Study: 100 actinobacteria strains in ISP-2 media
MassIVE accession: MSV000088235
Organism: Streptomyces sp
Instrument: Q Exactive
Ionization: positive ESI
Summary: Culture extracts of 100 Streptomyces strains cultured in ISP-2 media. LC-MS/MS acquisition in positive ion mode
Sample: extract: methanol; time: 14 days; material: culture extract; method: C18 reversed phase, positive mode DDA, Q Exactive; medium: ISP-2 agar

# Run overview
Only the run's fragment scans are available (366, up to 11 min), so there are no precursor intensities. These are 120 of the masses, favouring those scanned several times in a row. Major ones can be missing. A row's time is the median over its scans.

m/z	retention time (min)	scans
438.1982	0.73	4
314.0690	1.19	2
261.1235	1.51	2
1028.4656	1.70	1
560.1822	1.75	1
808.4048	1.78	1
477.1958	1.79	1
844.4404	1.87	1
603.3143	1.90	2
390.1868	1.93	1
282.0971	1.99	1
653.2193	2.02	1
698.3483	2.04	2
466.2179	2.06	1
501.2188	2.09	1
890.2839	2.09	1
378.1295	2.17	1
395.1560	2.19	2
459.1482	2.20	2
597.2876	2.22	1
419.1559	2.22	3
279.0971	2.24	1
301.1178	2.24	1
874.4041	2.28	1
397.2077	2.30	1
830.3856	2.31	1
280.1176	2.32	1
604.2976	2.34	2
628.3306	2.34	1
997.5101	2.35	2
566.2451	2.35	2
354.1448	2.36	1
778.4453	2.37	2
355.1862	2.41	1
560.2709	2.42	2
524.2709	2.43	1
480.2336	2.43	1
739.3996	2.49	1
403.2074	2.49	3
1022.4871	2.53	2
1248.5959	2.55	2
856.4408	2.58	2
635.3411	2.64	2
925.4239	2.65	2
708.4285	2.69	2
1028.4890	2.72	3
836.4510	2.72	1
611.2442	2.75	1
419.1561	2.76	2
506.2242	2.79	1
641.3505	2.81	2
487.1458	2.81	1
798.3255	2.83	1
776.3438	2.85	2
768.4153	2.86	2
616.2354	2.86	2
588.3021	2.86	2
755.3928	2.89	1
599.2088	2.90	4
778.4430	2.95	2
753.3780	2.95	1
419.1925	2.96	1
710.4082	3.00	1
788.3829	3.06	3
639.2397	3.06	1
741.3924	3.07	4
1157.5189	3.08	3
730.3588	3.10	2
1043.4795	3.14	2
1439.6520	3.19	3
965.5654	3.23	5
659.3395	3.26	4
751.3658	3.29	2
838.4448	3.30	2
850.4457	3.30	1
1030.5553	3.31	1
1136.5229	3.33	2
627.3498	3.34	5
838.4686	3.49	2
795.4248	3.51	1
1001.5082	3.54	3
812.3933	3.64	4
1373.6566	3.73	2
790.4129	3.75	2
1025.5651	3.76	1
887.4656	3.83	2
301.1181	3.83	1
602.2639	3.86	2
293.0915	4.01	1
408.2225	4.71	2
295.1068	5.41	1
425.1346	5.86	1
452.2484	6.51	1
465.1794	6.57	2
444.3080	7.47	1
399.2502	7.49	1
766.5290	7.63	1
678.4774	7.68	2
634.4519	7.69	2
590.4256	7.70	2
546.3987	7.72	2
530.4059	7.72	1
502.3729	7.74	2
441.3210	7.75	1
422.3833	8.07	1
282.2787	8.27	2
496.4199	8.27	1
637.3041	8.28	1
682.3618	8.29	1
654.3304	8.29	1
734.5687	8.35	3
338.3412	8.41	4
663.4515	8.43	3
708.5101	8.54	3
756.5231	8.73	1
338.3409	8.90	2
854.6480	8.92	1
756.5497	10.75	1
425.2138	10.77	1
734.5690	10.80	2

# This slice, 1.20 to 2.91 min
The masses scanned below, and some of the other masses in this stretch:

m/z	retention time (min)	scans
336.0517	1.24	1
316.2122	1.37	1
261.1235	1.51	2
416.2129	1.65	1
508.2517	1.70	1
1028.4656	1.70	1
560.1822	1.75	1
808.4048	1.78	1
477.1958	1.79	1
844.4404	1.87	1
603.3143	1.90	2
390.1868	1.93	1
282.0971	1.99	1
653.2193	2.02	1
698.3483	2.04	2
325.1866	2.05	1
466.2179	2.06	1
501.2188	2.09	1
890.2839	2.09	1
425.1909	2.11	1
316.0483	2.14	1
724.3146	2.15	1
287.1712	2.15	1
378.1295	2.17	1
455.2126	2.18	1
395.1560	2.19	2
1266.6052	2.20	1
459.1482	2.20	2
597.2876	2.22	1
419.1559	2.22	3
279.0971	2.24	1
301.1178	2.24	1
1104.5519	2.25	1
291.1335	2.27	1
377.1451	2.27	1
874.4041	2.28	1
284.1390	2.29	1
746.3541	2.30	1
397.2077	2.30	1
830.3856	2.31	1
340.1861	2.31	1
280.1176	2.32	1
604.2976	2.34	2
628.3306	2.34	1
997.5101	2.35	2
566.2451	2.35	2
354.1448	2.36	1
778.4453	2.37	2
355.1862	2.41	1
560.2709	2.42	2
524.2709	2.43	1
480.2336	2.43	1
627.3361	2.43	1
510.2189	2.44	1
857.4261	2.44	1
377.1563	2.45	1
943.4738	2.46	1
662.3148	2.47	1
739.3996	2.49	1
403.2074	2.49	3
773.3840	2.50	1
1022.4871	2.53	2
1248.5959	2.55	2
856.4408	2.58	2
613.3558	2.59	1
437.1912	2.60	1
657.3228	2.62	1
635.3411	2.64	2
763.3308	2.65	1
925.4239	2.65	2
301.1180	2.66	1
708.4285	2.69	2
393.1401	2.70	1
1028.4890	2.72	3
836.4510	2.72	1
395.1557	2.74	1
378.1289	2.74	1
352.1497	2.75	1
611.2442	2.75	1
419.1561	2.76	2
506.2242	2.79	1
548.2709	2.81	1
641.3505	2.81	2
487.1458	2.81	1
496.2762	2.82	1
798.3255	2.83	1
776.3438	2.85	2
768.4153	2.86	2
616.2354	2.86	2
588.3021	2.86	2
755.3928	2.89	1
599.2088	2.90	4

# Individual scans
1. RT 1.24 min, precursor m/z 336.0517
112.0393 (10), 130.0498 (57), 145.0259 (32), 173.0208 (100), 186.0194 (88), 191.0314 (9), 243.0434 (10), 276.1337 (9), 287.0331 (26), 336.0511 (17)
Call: Likely formula C13H15NO6S ([M+Na]+, ion C13H15NNaO6S+). Another ion of the same compound would help confirm this. Confidence 0.93.
Fragment ions:
- m/z 112.0393 C5H6NO2+
- m/z 130.0498 C5H8NO3+
- m/z 145.0259 C7H6NaO2+
- m/z 173.0208 C8H6NaO3+
- m/z 191.0314 C8H8NaO4+
- m/z 336.0511 C13H15NNaO6S+ precursor

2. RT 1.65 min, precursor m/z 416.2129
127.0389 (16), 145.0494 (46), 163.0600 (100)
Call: Likely formula C16H30O11 ([M+NH4]+, ion C16H34NO11+). Confidence 0.98.
Fragment ions:
- m/z 127.0389 C6H7O3+
- m/z 145.0494 C6H9O4+
- m/z 163.0600 C6H11O5+
Structure candidates for C16H30O11 [M+NH4]+, most likely first:
- CCCCOC1OC(CO)C(OC2OC(CO)C(O)C(O)C2O)C(O)C1O: 0.09
- CC(C)(C)OC1OC(COC2OC(CO)C(O)C(O)C2O)C(O)C(O)C1O: 0.04
- other: 0.87

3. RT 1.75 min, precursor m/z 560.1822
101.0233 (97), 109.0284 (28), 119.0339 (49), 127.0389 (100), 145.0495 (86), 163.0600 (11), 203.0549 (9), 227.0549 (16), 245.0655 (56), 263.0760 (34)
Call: Likely formula C20H30O17 ([M+NH4]+, ion C20H34NO17+). Confidence 0.99.
Fragment ions:
- m/z 101.0233 C4H5O3+
- m/z 109.0284 C6H5O2+
- m/z 119.0339 C4H7O4+
- m/z 127.0389 C6H7O3+
- m/z 145.0495 C6H9O4+
- m/z 163.0600 C6H11O5+
- m/z 203.0549 C8H11O6+
- m/z 227.0549 C10H11O6+
- m/z 245.0655 C10H13O7+
- m/z 263.0760 C10H15O8+

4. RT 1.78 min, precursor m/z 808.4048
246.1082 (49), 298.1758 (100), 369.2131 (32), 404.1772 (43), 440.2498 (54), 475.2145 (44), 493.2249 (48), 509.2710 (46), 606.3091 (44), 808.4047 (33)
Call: Formula: undetermined. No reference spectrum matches.

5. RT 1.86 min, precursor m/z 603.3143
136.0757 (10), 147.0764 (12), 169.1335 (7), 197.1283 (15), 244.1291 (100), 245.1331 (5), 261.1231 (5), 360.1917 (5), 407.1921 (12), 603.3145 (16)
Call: [M+H]+ of C29H42N6O8; probably CC(C)C(N)C(=O)N1CCCC1C(=O)NC(Cc1ccc(O)cc1)C(=O)N1CCCC1C(=O)NC(CCC(N)=O)C(=O)O or a near isomer. Confidence 0.77.
Fragment ions:
- m/z 136.0757 C8H10NO+
- m/z 147.0764 C5H11N2O3+
- m/z 169.1335 C9H17N2O+
- m/z 197.1283 C10H17N2O2+
- m/z 244.1291 C10H18N3O4+
- m/z 261.1231 C14H17N2O3+
- m/z 360.1917 C19H26N3O4+
- m/z 407.1921 C19H27N4O6+
- m/z 603.3145 C29H43N6O8+ precursor

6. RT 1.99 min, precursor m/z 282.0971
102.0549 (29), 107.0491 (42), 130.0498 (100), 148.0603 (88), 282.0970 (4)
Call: Likely formula C13H15NO6 ([M+H]+, ion C13H16NO6+). Confidence 0.99.
Fragment ions:
- m/z 102.0549 C4H8NO2+
- m/z 107.0491 C7H7O+
- m/z 130.0498 C5H8NO3+
- m/z 148.0603 C5H10NO4+
- m/z 282.0970 C13H16NO6+ precursor
Structure candidates for C13H15NO6 [M+H]+, most likely first:
- 4-Hydroxyphenylacetylglutamate, O=C(O)CCC(NC(=O)Cc1ccc(O)cc1)C(=O)O: 0.44
- other: 0.56

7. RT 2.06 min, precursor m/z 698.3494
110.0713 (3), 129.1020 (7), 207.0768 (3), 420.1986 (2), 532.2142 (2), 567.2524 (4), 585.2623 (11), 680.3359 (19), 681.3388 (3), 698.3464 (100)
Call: Fragments with one fitting formula: 110.0713 C5H8N3+. Tentative formulas, best first: C33H52N3O13+ 0.30. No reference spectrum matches.

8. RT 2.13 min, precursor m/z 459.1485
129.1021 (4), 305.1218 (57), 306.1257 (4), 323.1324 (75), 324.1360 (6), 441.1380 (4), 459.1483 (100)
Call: Tentative formulas, best first: C25H23N4O3S+ 0.38. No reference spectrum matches.

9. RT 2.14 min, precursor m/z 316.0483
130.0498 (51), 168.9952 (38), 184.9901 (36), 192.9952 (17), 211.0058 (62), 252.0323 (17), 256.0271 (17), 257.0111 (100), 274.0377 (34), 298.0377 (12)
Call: Likely formula C12H13NO7S ([M+H]+, ion C12H14NO7S+). Confidence 1.00.
Fragment ions:
- m/z 130.0498 C5H8NO3+
- m/z 168.9952 C7H5O3S+
- m/z 184.9901 C7H5O4S+
- m/z 192.9952 C9H5O3S+
- m/z 211.0058 C9H7O4S+
- m/z 252.0323 C11H10NO4S+ (CH2O2 + H2O lost)
- m/z 256.0271 C10H10NO5S+ (C2H4O2 lost)
- m/z 257.0111 C10H9O6S+ (C2H5NO lost)
- m/z 274.0377 C10H12NO6S+ (C2H2O lost)
- m/z 298.0377 C12H12NO6S+ (H2O lost)

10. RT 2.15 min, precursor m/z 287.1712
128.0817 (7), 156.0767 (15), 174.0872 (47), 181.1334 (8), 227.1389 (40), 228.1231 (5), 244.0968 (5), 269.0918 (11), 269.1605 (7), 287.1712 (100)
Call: Likely formula C12H22N4O4 ([M+H]+, ion C12H23N4O4+). Confidence 0.90.
Fragment ions:
- m/z 128.0817 C5H10N3O+
- m/z 156.0767 C6H10N3O2+
- m/z 174.0872 C6H12N3O3+
- m/z 181.1334 C10H17N2O+
- m/z 227.1389 C11H19N2O3+ (CH4N2O lost)
- m/z 228.1231 C11H18NO4+ (CH5N3 lost)
- m/z 269.1605 C12H21N4O3+ (H2O lost)
- m/z 287.1712 C12H23N4O4+ precursor

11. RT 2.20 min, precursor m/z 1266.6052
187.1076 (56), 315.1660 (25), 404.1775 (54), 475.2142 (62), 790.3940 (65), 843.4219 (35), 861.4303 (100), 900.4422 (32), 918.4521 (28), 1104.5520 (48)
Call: Mass differences fit C6H10O5 to 1104.5520. Formula: undetermined. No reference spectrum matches.

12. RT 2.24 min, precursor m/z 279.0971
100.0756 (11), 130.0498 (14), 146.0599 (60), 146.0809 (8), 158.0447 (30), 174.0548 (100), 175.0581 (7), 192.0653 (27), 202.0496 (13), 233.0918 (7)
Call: Likely formula C13H14N2O5 ([M+H]+, ion C13H15N2O5+). Confidence 0.98.
Fragment ions:
- m/z 100.0756 C5H10NO+
- m/z 130.0498 C5H8NO3+
- m/z 146.0599 C9H8NO+
- m/z 158.0447 C6H8NO4+
- m/z 174.0548 C10H8NO2+
- m/z 192.0653 C10H10NO3+ (C3H5NO2 lost)
- m/z 202.0496 C11H8NO3+ (C2H7NO2 lost)
- m/z 233.0918 C12H13N2O3+ (CH2O2 lost)
Structure candidates for C13H14N2O5 [M+H]+, most likely first:
- 2-acetamido-4-(2-formamidophenyl)-4-oxobutanoic acid, CC(=O)NC(CC(=O)c1ccccc1NC=O)C(=O)O (in silico): 0.15
- CC(=O)C(=O)NC(CC(=O)c1ccccc1N)C(=O)O: 0.05
- other: 0.80

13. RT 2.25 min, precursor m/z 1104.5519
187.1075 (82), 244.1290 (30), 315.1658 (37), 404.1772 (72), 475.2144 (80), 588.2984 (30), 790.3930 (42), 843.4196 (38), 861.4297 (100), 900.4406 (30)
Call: Formula: undetermined. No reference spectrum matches.

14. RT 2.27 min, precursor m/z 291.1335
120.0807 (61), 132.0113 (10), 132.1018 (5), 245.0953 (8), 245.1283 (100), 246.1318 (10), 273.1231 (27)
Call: Composition C15H19N2O4+; not identified further. Confidence 1.00.
Fragment ions:
- m/z 120.0807 C8H10N+
- m/z 132.1018 C6H14NO2+
- m/z 245.1283 C14H17N2O2+ (CH2O2 lost)
- m/z 273.1231 C15H17N2O3+ (H2O lost)

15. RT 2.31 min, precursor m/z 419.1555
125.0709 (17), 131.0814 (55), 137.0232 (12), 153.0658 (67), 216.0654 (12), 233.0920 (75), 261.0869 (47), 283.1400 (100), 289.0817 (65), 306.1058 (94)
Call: Likely formula C19H22N4O7 ([M+H]+, ion C19H23N4O7+). Confidence 0.96.
Fragment ions:
- m/z 125.0709 C6H9N2O+
- m/z 131.0814 C5H11N2O2+
- m/z 137.0232 C7H5O3+
- m/z 153.0658 C7H9N2O2+
- m/z 216.0654 C12H10NO3+
- m/z 233.0920 C12H13N2O3+
- m/z 261.0869 C13H13N2O4+
- m/z 283.1400 C12H19N4O4+
- m/z 289.0817 C14H13N2O5+

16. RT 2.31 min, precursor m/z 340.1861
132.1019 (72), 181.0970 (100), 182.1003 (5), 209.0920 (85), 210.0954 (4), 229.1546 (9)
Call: Likely formula C16H25N3O5 ([M+H]+, ion C16H26N3O5+). Confidence 0.93.
Fragment ions:
- m/z 132.1019 C6H14NO2+
- m/z 181.0970 C9H13N2O2+
- m/z 209.0920 C10H13N2O3+
- m/z 229.1546 C11H21N2O3+
Structure candidates for C16H25N3O5 [M+H]+, most likely first:
- CCC(C)C(NC(=O)C1CCCN1C(=O)C1CCC(=O)N1)C(=O)O (in silico): 0.07
- CC(C)CC(NC(=O)C1CCCN1C(=O)C1CCC(=O)N1)C(=O)O (in silico): 0.04
- other: 0.89

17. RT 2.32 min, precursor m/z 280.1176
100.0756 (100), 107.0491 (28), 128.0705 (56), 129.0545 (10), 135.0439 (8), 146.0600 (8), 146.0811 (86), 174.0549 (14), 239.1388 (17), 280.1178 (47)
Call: Likely formula C14H17NO5 ([M+H]+, ion C14H18NO5+). Confidence 0.92.
Fragment ions:
- m/z 100.0756 C5H10NO+
- m/z 107.0491 C7H7O+
- m/z 128.0705 C6H10NO2+
- m/z 129.0545 C6H9O3+
- m/z 135.0439 C8H7O2+
- m/z 146.0600 C9H8NO+
- m/z 146.0811 C6H12NO3+
- m/z 174.0549 C10H8NO2+
- m/z 280.1178 C14H18NO5+ precursor

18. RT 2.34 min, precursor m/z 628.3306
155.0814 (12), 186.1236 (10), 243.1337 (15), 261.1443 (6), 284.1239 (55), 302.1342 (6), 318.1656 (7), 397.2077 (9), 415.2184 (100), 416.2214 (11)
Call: Likely formula C27H45N7O10 ([M+H]+, ion C27H46N7O10+). Confidence 0.98.
Fragment ions:
- m/z 155.0814 C7H11N2O2+
- m/z 186.1236 C8H16N3O2+
- m/z 243.1337 C11H19N2O4+
- m/z 261.1443 C11H21N2O5+
- m/z 302.1342 C12H20N3O6+
- m/z 415.2184 C18H31N4O7+
Structure candidates for C27H45N7O10 [M+H]+, most likely first:
- CCC(C)C(NC(=O)C(CCC(=O)O)NC(=O)CNC(=O)C1CCCN1C(=O)C(NC(=O)C(N)CC(N)=O)C(C)C)C(=O)O (in silico): 0.08
- CC(C)CC(NC(=O)C(CCC(=O)O)NC(=O)CNC(=O)C1CCCN1C(=O)C(NC(=O)C(N)CC(N)=O)C(C)C)C(=O)O (in silico): 0.03
- other: 0.89

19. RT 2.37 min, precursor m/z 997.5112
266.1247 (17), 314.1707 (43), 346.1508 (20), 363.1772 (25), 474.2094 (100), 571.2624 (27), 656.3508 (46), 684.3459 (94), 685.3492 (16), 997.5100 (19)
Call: Likely formula C46H68N12O13 ([M+H]+, ion C46H69N12O13+). Confidence 0.73.
Structure candidates for C46H68N12O13 [M+H]+, most likely first:
- CC(C)CC(NC(=O)C1CCCN1C(=O)C(CCC(N)=O)NC(=O)C(Cc1cnc[nH]1)NC(=O)C1CCCN1C(=O)C1CCC(=O)N1)C(=O)N1CCCC1C(=O)N1CCCC1C(=O)NC(C(=O)O)C(C)O (in silico): 0.08
- CCC(C)C(NC(=O)C1CCCN1C(=O)C(CCC(N)=O)NC(=O)C(Cc1cnc[nH]1)NC(=O)C1CCCN1C(=O)C1CCC(=O)N1)C(=O)N1CCCC1C(=O)N1CCCC1C(=O)NC(C(=O)O)C(C)O (in silico): 0.03
- other: 0.89

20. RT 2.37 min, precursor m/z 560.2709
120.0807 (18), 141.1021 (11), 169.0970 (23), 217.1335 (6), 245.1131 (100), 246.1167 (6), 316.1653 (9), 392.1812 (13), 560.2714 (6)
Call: [M+H]+ of C27H37N5O8; probably CC(N)C(=O)N1CCCC1C(=O)NC(Cc1ccccc1)C(=O)N1CCCC1C(=O)NC(CCC(=O)O)C(=O)O or a near isomer. Confidence 0.78.
Fragment ions:
- m/z 120.0807 C8H10N+
- m/z 141.1021 C7H13N2O+
- m/z 169.0970 C8H13N2O2+
- m/z 217.1335 C13H17N2O+
- m/z 245.1131 C10H17N2O5+
- m/z 316.1653 C17H22N3O3+
- m/z 392.1812 C19H26N3O6+
- m/z 560.2714 C27H38N5O8+ precursor

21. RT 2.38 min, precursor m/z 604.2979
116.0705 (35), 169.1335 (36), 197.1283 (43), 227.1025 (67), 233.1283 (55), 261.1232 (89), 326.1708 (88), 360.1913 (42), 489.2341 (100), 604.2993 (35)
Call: [M+H]+ of C29H41N5O9; a weak lead is beta-casochemotide-1, CC(C)C(NC(=O)C1CCCN1C(=O)C(N)Cc1ccc(O)cc1)C(=O)NC(CCC(=O)O)C(=O)N1CCCC1C(=O)O or something close to it. Confidence 0.52.
Fragment ions:
- m/z 116.0705 C5H10NO2+
- m/z 169.1335 C9H17N2O+
- m/z 197.1283 C10H17N2O2+
- m/z 227.1025 C10H15N2O4+
- m/z 233.1283 C13H17N2O2+
- m/z 261.1232 C14H17N2O3+
- m/z 326.1708 C15H24N3O5+
- m/z 360.1913 C19H26N3O4+
- m/z 489.2341 C24H33N4O7+
- m/z 604.2993 C29H42N5O9+ precursor
Structure candidates for C29H41N5O9 [M+H]+, most likely first:
- beta-casochemotide-1, CC(C)C(NC(=O)C1CCCN1C(=O)C(N)Cc1ccc(O)cc1)C(=O)NC(CCC(=O)O)C(=O)N1CCCC1C(=O)O: 0.34
- other: 0.66

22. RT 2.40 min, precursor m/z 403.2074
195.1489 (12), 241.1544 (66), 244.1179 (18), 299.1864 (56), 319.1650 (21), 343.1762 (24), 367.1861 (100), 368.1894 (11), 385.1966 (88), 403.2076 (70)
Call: Likely formula C18H30N2O8 ([M+H]+, ion C18H31N2O8+). Confidence 0.86.
Fragment ions:
- m/z 195.1489 C11H19N2O+
- m/z 241.1544 C12H21N2O3+
- m/z 244.1179 C11H18NO5+
- m/z 299.1864 C16H27O5+
- m/z 319.1650 C17H23N2O4+
- m/z 343.1762 C17H27O7+ (CH4N2O lost)
- m/z 367.1861 C18H27N2O6+ (2 H2O lost)
- m/z 385.1966 C18H29N2O7+ (H2O lost)
- m/z 403.2076 C18H31N2O8+ precursor

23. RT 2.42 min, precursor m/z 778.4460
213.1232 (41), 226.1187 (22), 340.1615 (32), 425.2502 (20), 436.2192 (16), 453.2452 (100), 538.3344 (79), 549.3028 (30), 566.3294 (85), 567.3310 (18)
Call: [M+H]+ of C36H59N9O10; a weak lead is CCC(C)C(NC(=O)C(CC(N)=O)NC(=O)C(CCC(N)=O)NC(=O)C1CCCN1C(=O)C(N)CC(C)C)C(=O)N1CCCC1C(=O)N1CCCC1C(=O)O or something close to it. Confidence 0.51.
Fragment ions:
- m/z 213.1232 C10H17N2O3+
- m/z 226.1187 C10H16N3O3+
Structure candidates for C36H59N9O10 [M+H]+, most likely first:
- CCC(C)C(NC(=O)C(CC(N)=O)NC(=O)C(CCC(N)=O)NC(=O)C1CCCN1C(=O)C(N)CC(C)C)C(=O)N1CCCC1C(=O)N1CCCC1C(=O)O: 0.26
- other: 0.74

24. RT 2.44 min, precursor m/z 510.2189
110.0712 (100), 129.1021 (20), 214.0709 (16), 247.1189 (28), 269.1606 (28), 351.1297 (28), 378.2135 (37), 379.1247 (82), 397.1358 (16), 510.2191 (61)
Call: Fragments with one fitting formula: 110.0712 C5H8N3+. Often a marker: 110.0712 (histidine immonium); isomers are possible. Tentative formulas, best first: C22H32N5O9+ 0.27. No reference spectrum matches.

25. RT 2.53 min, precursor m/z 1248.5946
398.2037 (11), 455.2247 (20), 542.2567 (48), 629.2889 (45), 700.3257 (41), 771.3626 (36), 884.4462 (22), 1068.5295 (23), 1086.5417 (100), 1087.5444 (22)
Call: Mass differences fit C6H10O5 to 1086.5417, C6H12O6 to 1068.5295. Formula: undetermined. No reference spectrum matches.

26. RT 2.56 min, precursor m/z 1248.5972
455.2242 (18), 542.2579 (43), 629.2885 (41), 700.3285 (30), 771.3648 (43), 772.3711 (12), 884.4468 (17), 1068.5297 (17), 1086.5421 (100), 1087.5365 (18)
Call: Mass differences fit C6H10O5 to 1086.5421, C6H12O6 to 1068.5297. Formula: undetermined. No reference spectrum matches.

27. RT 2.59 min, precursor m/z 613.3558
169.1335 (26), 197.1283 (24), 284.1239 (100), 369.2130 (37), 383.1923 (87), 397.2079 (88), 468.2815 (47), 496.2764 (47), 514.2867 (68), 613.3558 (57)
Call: Likely formula C28H48N6O9 ([M+H]+, ion C28H49N6O9+). Confidence 0.93.
Fragment ions:
- m/z 169.1335 C9H17N2O+
- m/z 197.1283 C10H17N2O2+
- m/z 284.1239 C12H18N3O5+
- m/z 383.1923 C17H27N4O6+
- m/z 397.2079 C18H29N4O6+
- m/z 468.2815 C22H38N5O6+
- m/z 496.2764 C23H38N5O7+
- m/z 514.2867 C23H40N5O8+ (C5H9NO lost)
- m/z 613.3558 C28H49N6O9+ precursor

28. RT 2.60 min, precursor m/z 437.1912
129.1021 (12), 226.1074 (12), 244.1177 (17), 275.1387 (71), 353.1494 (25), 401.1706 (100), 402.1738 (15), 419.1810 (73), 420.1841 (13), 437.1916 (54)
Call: Likely formula C21H28N2O8 ([M+H]+, ion C21H29N2O8+). Confidence 0.90.
Fragment ions:
- m/z 129.1021 C6H13N2O+
- m/z 226.1074 C11H16NO4+
- m/z 244.1177 C11H18NO5+
- m/z 275.1387 C15H19N2O3+
- m/z 353.1494 C20H21N2O4+
- m/z 401.1706 C21H25N2O6+ (2 H2O lost)
- m/z 419.1810 C21H27N2O7+ (H2O lost)
- m/z 437.1916 C21H29N2O8+ precursor

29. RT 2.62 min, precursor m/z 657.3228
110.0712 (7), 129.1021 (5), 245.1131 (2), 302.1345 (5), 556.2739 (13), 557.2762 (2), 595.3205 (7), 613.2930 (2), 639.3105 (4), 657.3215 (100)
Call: Likely formula C30H46N6O9 ([M+Na]+, ion C30H46N6NaO9+). Confidence 0.96.
Fragment ions:
- m/z 110.0712 C5H8N3+
- m/z 129.1021 C6H13N2O+
- m/z 302.1345 C12H20N3O6+
- m/z 595.3205 C29H44N6NaO6+ (CH2O3 lost)
- m/z 613.2930 C28H42N6NaO8+ (C2H4O lost)
- m/z 639.3105 C30H44N6NaO8+ (H2O lost)
- m/z 657.3215 C30H46N6NaO9+ precursor

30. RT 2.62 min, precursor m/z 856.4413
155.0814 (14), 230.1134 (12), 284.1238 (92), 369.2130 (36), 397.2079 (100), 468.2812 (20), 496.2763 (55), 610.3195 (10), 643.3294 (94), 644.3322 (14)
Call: Likely formula C37H61N9O14 ([M+H]+, ion C37H62N9O14+). Confidence 0.83. Likely class: Carboxylic acids and derivatives.
Fragment ions:
- m/z 155.0814 C7H11N2O2+
- m/z 230.1134 C9H16N3O4+
- m/z 284.1238 C12H18N3O5+
Structure candidates for C37H61N9O14 [M+H]+, most likely first:
- CCC(C)C(NC(=O)C(CCC(=O)O)NC(=O)CNC(=O)C1CCCN1C(=O)C(NC(=O)C(N)CC(N)=O)C(C)C)C(=O)NC(C(=O)NC(CCC(=O)O)C(=O)O)C(C)C (in silico): 0.07
- CC(C)CC(NC(=O)C(CCC(=O)O)NC(=O)CNC(=O)C1CCCN1C(=O)C(NC(=O)C(N)CC(N)=O)C(C)C)C(=O)NC(C(=O)NC(CCC(=O)O)C(=O)O)C(C)C (in silico): 0.04
- other: 0.89

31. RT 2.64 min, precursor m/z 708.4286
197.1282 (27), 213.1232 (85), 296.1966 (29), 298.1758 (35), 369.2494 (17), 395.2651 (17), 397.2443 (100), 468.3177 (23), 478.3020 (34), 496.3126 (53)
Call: [M+H]+ of C34H57N7O9; probably CC(C)C(NC(=O)C(NC(=O)C1CCCN1C(=O)C(N)C(C)O)C(C)C)C(=O)NC(C(=O)N1CCCC1C(=O)N1CCCC1C(=O)O)C(C)C or a near isomer. Confidence 0.80. Likely class: Polypeptides.
Fragment ions:
- m/z 197.1282 C10H17N2O2+
- m/z 213.1232 C10H17N2O3+
- m/z 296.1966 C15H26N3O3+
- m/z 496.3126 C24H42N5O6+

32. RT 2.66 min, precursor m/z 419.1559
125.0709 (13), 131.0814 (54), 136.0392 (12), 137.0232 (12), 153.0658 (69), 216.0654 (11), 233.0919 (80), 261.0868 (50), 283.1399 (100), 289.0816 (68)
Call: Likely formula C19H22N4O7 ([M+H]+, ion C19H23N4O7+). Confidence 0.98.
Fragment ions:
- m/z 125.0709 C6H9N2O+
- m/z 131.0814 C5H11N2O2+
- m/z 136.0392 C7H6NO2+
- m/z 137.0232 C7H5O3+
- m/z 153.0658 C7H9N2O2+
- m/z 216.0654 C12H10NO3+
- m/z 233.0919 C12H13N2O3+
- m/z 261.0868 C13H13N2O4+
- m/z 283.1399 C12H19N4O4+
- m/z 289.0816 C14H13N2O5+

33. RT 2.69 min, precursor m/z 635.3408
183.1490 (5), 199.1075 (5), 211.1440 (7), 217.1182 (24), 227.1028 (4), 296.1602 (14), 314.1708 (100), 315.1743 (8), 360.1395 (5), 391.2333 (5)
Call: Elutes with scan 29, and the two masses fit one molecule, C30H46N6O9, as [M+Na]+ there and [M+H]+ here. The ion is then C30H47N6O9+.
Fragment ions:
- m/z 183.1490 C10H19N2O+
- m/z 199.1075 C9H15N2O3+
- m/z 211.1440 C11H19N2O2+
- m/z 217.1182 C9H17N2O4+
- m/z 296.1602 C14H22N3O4+
- m/z 314.1708 C14H24N3O5+
- m/z 360.1395 C14H22N3O8+
Structure candidates for C30H46N6O9 [M+H]+, most likely first:
- CC(C)CC(NC(=O)C1CCCN1C(=O)C1CCC(=O)N1)C(=O)N1CCCC1C(=O)N1CCCC1C(=O)NC(C(=O)O)C(C)O (in silico): 0.13
- CCC(C)C(NC(=O)C1CCCN1C(=O)C1CCC(=O)N1)C(=O)N1CCCC1C(=O)N1CCCC1C(=O)NC(C(=O)O)C(C)O (in silico): 0.03
- other: 0.84

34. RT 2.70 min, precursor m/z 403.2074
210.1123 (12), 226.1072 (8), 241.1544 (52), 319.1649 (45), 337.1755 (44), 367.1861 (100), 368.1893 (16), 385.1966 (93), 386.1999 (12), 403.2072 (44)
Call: Likely formula C18H30N2O8 ([M+H]+, ion C18H31N2O8+). Confidence 0.88.
Fragment ions:
- m/z 210.1123 C11H16NO3+
- m/z 226.1072 C11H16NO4+
- m/z 241.1544 C12H21N2O3+
- m/z 319.1649 C17H23N2O4+
- m/z 337.1755 C17H25N2O5+
- m/z 367.1861 C18H27N2O6+ (2 H2O lost)
- m/z 385.1966 C18H29N2O7+ (H2O lost)
- m/z 403.2072 C18H31N2O8+ precursor

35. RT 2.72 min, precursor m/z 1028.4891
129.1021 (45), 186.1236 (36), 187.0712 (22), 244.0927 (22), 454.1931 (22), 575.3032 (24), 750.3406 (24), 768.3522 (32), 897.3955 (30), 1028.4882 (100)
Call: Formula: undetermined. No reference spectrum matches.

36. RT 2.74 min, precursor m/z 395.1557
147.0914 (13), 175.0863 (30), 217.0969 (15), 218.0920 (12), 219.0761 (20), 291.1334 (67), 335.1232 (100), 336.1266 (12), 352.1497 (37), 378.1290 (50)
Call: Composition C17H23N4O7+; not identified further. Confidence 0.93.
Fragment ions:
- m/z 147.0914 C9H11N2+
- m/z 175.0863 C10H11N2O+
- m/z 217.0969 C12H13N2O2+
- m/z 218.0920 C11H12N3O2+
- m/z 219.0761 C11H11N2O3+
- m/z 291.1334 C15H19N2O4+
- m/z 335.1232 C16H19N2O6+ (CH4N2O lost)
- m/z 352.1497 C16H22N3O6+ (HNCO lost)
- m/z 378.1290 C17H20N3O7+ (NH3 lost)

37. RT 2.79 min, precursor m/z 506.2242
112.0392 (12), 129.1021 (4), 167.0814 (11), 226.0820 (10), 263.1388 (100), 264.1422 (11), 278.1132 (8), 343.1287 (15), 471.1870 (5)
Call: Likely formula C23H31N5O8 ([M+H]+, ion C23H32N5O8+). Confidence 0.97.
Fragment ions:
- m/z 112.0392 C5H6NO2+
- m/z 129.1021 C6H13N2O+
- m/z 167.0814 C8H11N2O2+
- m/z 226.0820 C9H12N3O4+
- m/z 263.1388 C14H19N2O3+
- m/z 278.1132 C13H16N3O4+
- m/z 343.1287 C18H19N2O5+
- m/z 471.1870 C23H27N4O7+ (H2O + NH3 lost)
Structure candidates for C23H31N5O8 [M+H]+, most likely first:
- CC(=O)NC(CO)C(=O)NC(CC(N)=O)C(=O)N1CCCC1C(=O)NC(Cc1ccccc1)C(=O)O (in silico): 0.16
- other: 0.84

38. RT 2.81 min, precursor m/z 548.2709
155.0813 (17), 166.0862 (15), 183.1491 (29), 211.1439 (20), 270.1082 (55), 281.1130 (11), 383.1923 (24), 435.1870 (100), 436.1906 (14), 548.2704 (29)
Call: Likely formula C26H37N5O8 ([M+H]+, ion C26H38N5O8+). Confidence 1.00. Likely class: Polypeptides.
Fragment ions:
- m/z 155.0813 C7H11N2O2+
- m/z 166.0862 C9H12NO2+
- m/z 183.1491 C10H19N2O+
- m/z 211.1439 C11H19N2O2+
- m/z 270.1082 C11H16N3O5+
- m/z 281.1130 C13H17N2O5+
- m/z 383.1923 C17H27N4O6+
- m/z 435.1870 C20H27N4O7+
- m/z 548.2704 C26H38N5O8+ precursor

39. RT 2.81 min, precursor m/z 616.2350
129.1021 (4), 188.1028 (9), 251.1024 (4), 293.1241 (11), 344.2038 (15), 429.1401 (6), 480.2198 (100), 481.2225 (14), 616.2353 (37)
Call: [M+H]+ of C27H33N7O10; a weak lead is Heterobactin A, NC(=NCCCC(NC(=O)c1cccc(O)c1O)C(=O)NCC(=O)NC1CCCN(O)C1=O)NC(=O)c1cccc(O)c1O or something close to it. Confidence 0.52.
Fragment ions:
- m/z 129.1021 C6H13N2O+
- m/z 188.1028 C7H14N3O3+
- m/z 251.1024 C12H15N2O4+
- m/z 429.1401 C20H21N4O7+
- m/z 480.2198 C20H30N7O7+
- m/z 616.2353 C27H34N7O10+ precursor

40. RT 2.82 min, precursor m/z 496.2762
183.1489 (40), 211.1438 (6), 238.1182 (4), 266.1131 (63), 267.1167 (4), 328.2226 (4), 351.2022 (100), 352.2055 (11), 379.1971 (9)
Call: Likely formula C23H37N5O7 ([M+H]+, ion C23H38N5O7+). Confidence 0.99.
Fragment ions:
- m/z 183.1489 C10H19N2O+
- m/z 211.1438 C11H19N2O2+
- m/z 238.1182 C11H16N3O3+
- m/z 266.1131 C12H16N3O4+
- m/z 328.2226 C16H30N3O4+
- m/z 351.2022 C17H27N4O4+
- m/z 379.1971 C18H27N4O5+
Structure candidates for C23H37N5O7 [M+H]+, most likely first:
- CCC(C)C(NC(=O)C1CCCN1C(=O)CNC(=O)C1CCC(=O)N1)C(=O)NC(C(=O)O)C(C)C (in silico): 0.15
- CC(C)CC(NC(=O)C1CCCN1C(=O)CNC(=O)C1CCC(=O)N1)C(=O)NC(C(=O)O)C(C)C (in silico): 0.04
- other: 0.81

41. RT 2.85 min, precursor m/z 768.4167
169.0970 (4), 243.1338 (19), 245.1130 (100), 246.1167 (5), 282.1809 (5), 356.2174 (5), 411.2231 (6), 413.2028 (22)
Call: Best ion formula, uncertain: C35H58N7O12+. Confidence 0.71.
Fragment ions:
- m/z 169.0970 C8H13N2O2+
- m/z 243.1338 C11H19N2O4+
- m/z 245.1130 C10H17N2O5+
- m/z 282.1809 C14H24N3O3+

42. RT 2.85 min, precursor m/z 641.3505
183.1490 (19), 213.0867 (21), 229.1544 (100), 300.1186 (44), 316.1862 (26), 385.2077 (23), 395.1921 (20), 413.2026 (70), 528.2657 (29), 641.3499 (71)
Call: Likely formula C29H48N6O10 ([M+H]+, ion C29H49N6O10+). Confidence 0.94.
Fragment ions:
- m/z 183.1490 C10H19N2O+
- m/z 213.0867 C9H13N2O4+
- m/z 229.1544 C11H21N2O3+
- m/z 300.1186 C12H18N3O6+
- m/z 316.1862 C14H26N3O5+
- m/z 413.2026 C18H29N4O7+
- m/z 528.2657 C23H38N5O9+
- m/z 641.3499 C29H49N6O10+ precursor

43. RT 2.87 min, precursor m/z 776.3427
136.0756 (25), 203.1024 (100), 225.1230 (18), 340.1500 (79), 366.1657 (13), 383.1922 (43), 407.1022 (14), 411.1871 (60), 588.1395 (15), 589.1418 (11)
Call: Likely formula C35H49N7O13 ([M+H]+, ion C35H50N7O13+). Confidence 0.93.
Fragment ions:
- m/z 136.0756 C8H10NO+
- m/z 203.1024 C8H15N2O4+
- m/z 225.1230 C11H17N2O3+
- m/z 589.1418 C25H25N4O13+
Structure candidates for C35H49N7O13 [M+H]+, most likely first:
- CC(C)CC(NC(=O)C1CCC(=O)N1)C(=O)NC(CC(=O)O)C(=O)NC(C)C(=O)NC(Cc1ccc(O)cc1)C(=O)N1CCCC1C(=O)NC(CO)C(=O)O (in silico): 0.10
- other: 0.90

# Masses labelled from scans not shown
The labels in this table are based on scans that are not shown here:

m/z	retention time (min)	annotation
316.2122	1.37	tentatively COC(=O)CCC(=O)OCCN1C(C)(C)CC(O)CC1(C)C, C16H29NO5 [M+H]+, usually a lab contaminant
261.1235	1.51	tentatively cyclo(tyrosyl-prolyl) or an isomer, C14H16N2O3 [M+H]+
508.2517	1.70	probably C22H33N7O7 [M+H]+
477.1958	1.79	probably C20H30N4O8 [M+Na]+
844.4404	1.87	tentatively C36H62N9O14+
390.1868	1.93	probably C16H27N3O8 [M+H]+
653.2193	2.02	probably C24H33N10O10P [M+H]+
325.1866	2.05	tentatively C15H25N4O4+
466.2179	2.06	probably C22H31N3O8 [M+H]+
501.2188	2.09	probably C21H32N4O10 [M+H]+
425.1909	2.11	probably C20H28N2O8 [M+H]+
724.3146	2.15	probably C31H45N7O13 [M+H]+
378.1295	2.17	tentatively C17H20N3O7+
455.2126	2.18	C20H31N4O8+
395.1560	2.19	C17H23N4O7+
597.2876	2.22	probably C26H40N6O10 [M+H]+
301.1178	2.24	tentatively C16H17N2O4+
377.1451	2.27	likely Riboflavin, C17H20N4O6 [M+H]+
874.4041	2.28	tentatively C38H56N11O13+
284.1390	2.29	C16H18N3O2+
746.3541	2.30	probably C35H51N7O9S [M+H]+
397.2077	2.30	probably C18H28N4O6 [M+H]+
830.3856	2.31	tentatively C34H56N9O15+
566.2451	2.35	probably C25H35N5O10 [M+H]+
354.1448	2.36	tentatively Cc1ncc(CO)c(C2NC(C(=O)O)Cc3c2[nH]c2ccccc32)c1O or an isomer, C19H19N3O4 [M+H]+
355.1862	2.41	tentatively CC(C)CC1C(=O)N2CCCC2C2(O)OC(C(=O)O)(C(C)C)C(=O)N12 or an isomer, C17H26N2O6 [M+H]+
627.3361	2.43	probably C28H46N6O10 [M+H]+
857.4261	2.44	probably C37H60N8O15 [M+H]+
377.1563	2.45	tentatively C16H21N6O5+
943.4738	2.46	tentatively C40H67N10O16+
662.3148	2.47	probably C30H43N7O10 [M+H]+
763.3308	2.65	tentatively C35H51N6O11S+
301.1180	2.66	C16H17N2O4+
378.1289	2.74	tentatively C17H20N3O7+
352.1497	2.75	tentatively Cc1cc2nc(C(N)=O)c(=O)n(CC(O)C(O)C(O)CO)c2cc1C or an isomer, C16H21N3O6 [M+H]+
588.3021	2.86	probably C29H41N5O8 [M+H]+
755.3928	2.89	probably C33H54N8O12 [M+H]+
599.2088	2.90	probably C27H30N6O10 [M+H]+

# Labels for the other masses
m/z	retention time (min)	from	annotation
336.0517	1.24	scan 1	probably C13H15NO6S [M+Na]+
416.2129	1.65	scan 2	probably C16H30O11 [M+NH4]+
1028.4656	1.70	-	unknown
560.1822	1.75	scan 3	probably C20H30O17 [M+NH4]+
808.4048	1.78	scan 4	unknown
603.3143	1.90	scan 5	likely CC(C)C(N)C(=O)N1CCCC1C(=O)NC(Cc1ccc(O)cc1)C(=O)N1CCCC1C(=O)NC(CCC(N)=O)C(=O)O or an isomer, C29H42N6O8 [M+H]+
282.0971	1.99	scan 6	probably C13H15NO6 [M+H]+
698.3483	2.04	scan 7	unknown
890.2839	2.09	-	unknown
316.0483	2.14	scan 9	probably C12H13NO7S [M+H]+
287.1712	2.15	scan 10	probably C12H22N4O4 [M+H]+
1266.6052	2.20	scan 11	unknown
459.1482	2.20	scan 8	unknown
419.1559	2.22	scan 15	probably C19H22N4O7 [M+H]+
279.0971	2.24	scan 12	probably C13H14N2O5 [M+H]+
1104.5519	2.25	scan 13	unknown
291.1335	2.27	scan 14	C15H19N2O4+
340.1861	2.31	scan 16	probably C16H25N3O5 [M+H]+
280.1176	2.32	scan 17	probably C14H17NO5 [M+H]+
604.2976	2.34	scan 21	tentatively beta-casochemotide-1 or an isomer, C29H41N5O9 [M+H]+
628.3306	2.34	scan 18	probably C27H45N7O10 [M+H]+
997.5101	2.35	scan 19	probably C46H68N12O13 [M+H]+
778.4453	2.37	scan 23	tentatively CCC(C)C(NC(=O)C(CC(N)=O)NC(=O)C(CCC(N)=O)NC(=O)C1CCCN1C(=O)C(N)CC(C)C)C(=O)N1CCCC1C(=O)N1CCCC1C(=O)O or an isomer, C36H59N9O10 [M+H]+
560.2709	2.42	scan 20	likely CC(N)C(=O)N1CCCC1C(=O)NC(Cc1ccccc1)C(=O)N1CCCC1C(=O)NC(CCC(=O)O)C(=O)O or an isomer, C27H37N5O8 [M+H]+
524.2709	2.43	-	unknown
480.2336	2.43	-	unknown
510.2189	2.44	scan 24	unknown
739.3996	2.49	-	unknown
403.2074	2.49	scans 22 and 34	probably C18H30N2O8 [M+H]+
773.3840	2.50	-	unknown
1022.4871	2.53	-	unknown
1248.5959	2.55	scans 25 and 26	unknown
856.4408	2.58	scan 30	probably C37H61N9O14 [M+H]+
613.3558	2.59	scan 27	probably C28H48N6O9 [M+H]+
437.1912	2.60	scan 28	probably C21H28N2O8 [M+H]+
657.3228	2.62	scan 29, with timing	probably [M+Na]+ of the molecule that gives 635.3411 (C30H46N6O9)
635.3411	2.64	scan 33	probably C30H46N6O9 [M+H]+
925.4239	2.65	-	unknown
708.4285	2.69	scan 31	likely CC(C)C(NC(=O)C(NC(=O)C1CCCN1C(=O)C(N)C(C)O)C(C)C)C(=O)NC(C(=O)N1CCCC1C(=O)N1CCCC1C(=O)O)C(C)C or an isomer, C34H57N7O9 [M+H]+
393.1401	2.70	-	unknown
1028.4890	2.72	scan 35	unknown
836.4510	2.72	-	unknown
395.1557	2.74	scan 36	C17H23N4O7+
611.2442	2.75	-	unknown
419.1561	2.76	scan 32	probably C19H22N4O7 [M+H]+
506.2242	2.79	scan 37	probably C23H31N5O8 [M+H]+
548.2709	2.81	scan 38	probably C26H37N5O8 [M+H]+
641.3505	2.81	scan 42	probably C29H48N6O10 [M+H]+
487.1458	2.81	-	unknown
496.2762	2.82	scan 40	probably C23H37N5O7 [M+H]+
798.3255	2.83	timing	probably [M+Na]+ of the molecule that gives 776.3438 (C35H49N7O13)
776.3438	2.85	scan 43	probably C35H49N7O13 [M+H]+
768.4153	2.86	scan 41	tentatively C35H58N7O12+
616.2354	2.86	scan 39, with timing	tentatively Heterobactin A or an isomer, C27H33N7O10 [M+H]+, though it may just be [M+NH4]+ of the molecule that gives 599.2088 (C27H30N6O10)

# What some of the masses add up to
- At 2.64 min, 2 masses probably come from one molecule, C30H46N6O9: 635.3411 [M+H]+ and 657.3228 [M+Na]+.
- At 2.85 min, 2 masses probably come from one molecule, C35H49N7O13: 776.3438 [M+H]+ and 798.3255 [M+Na]+.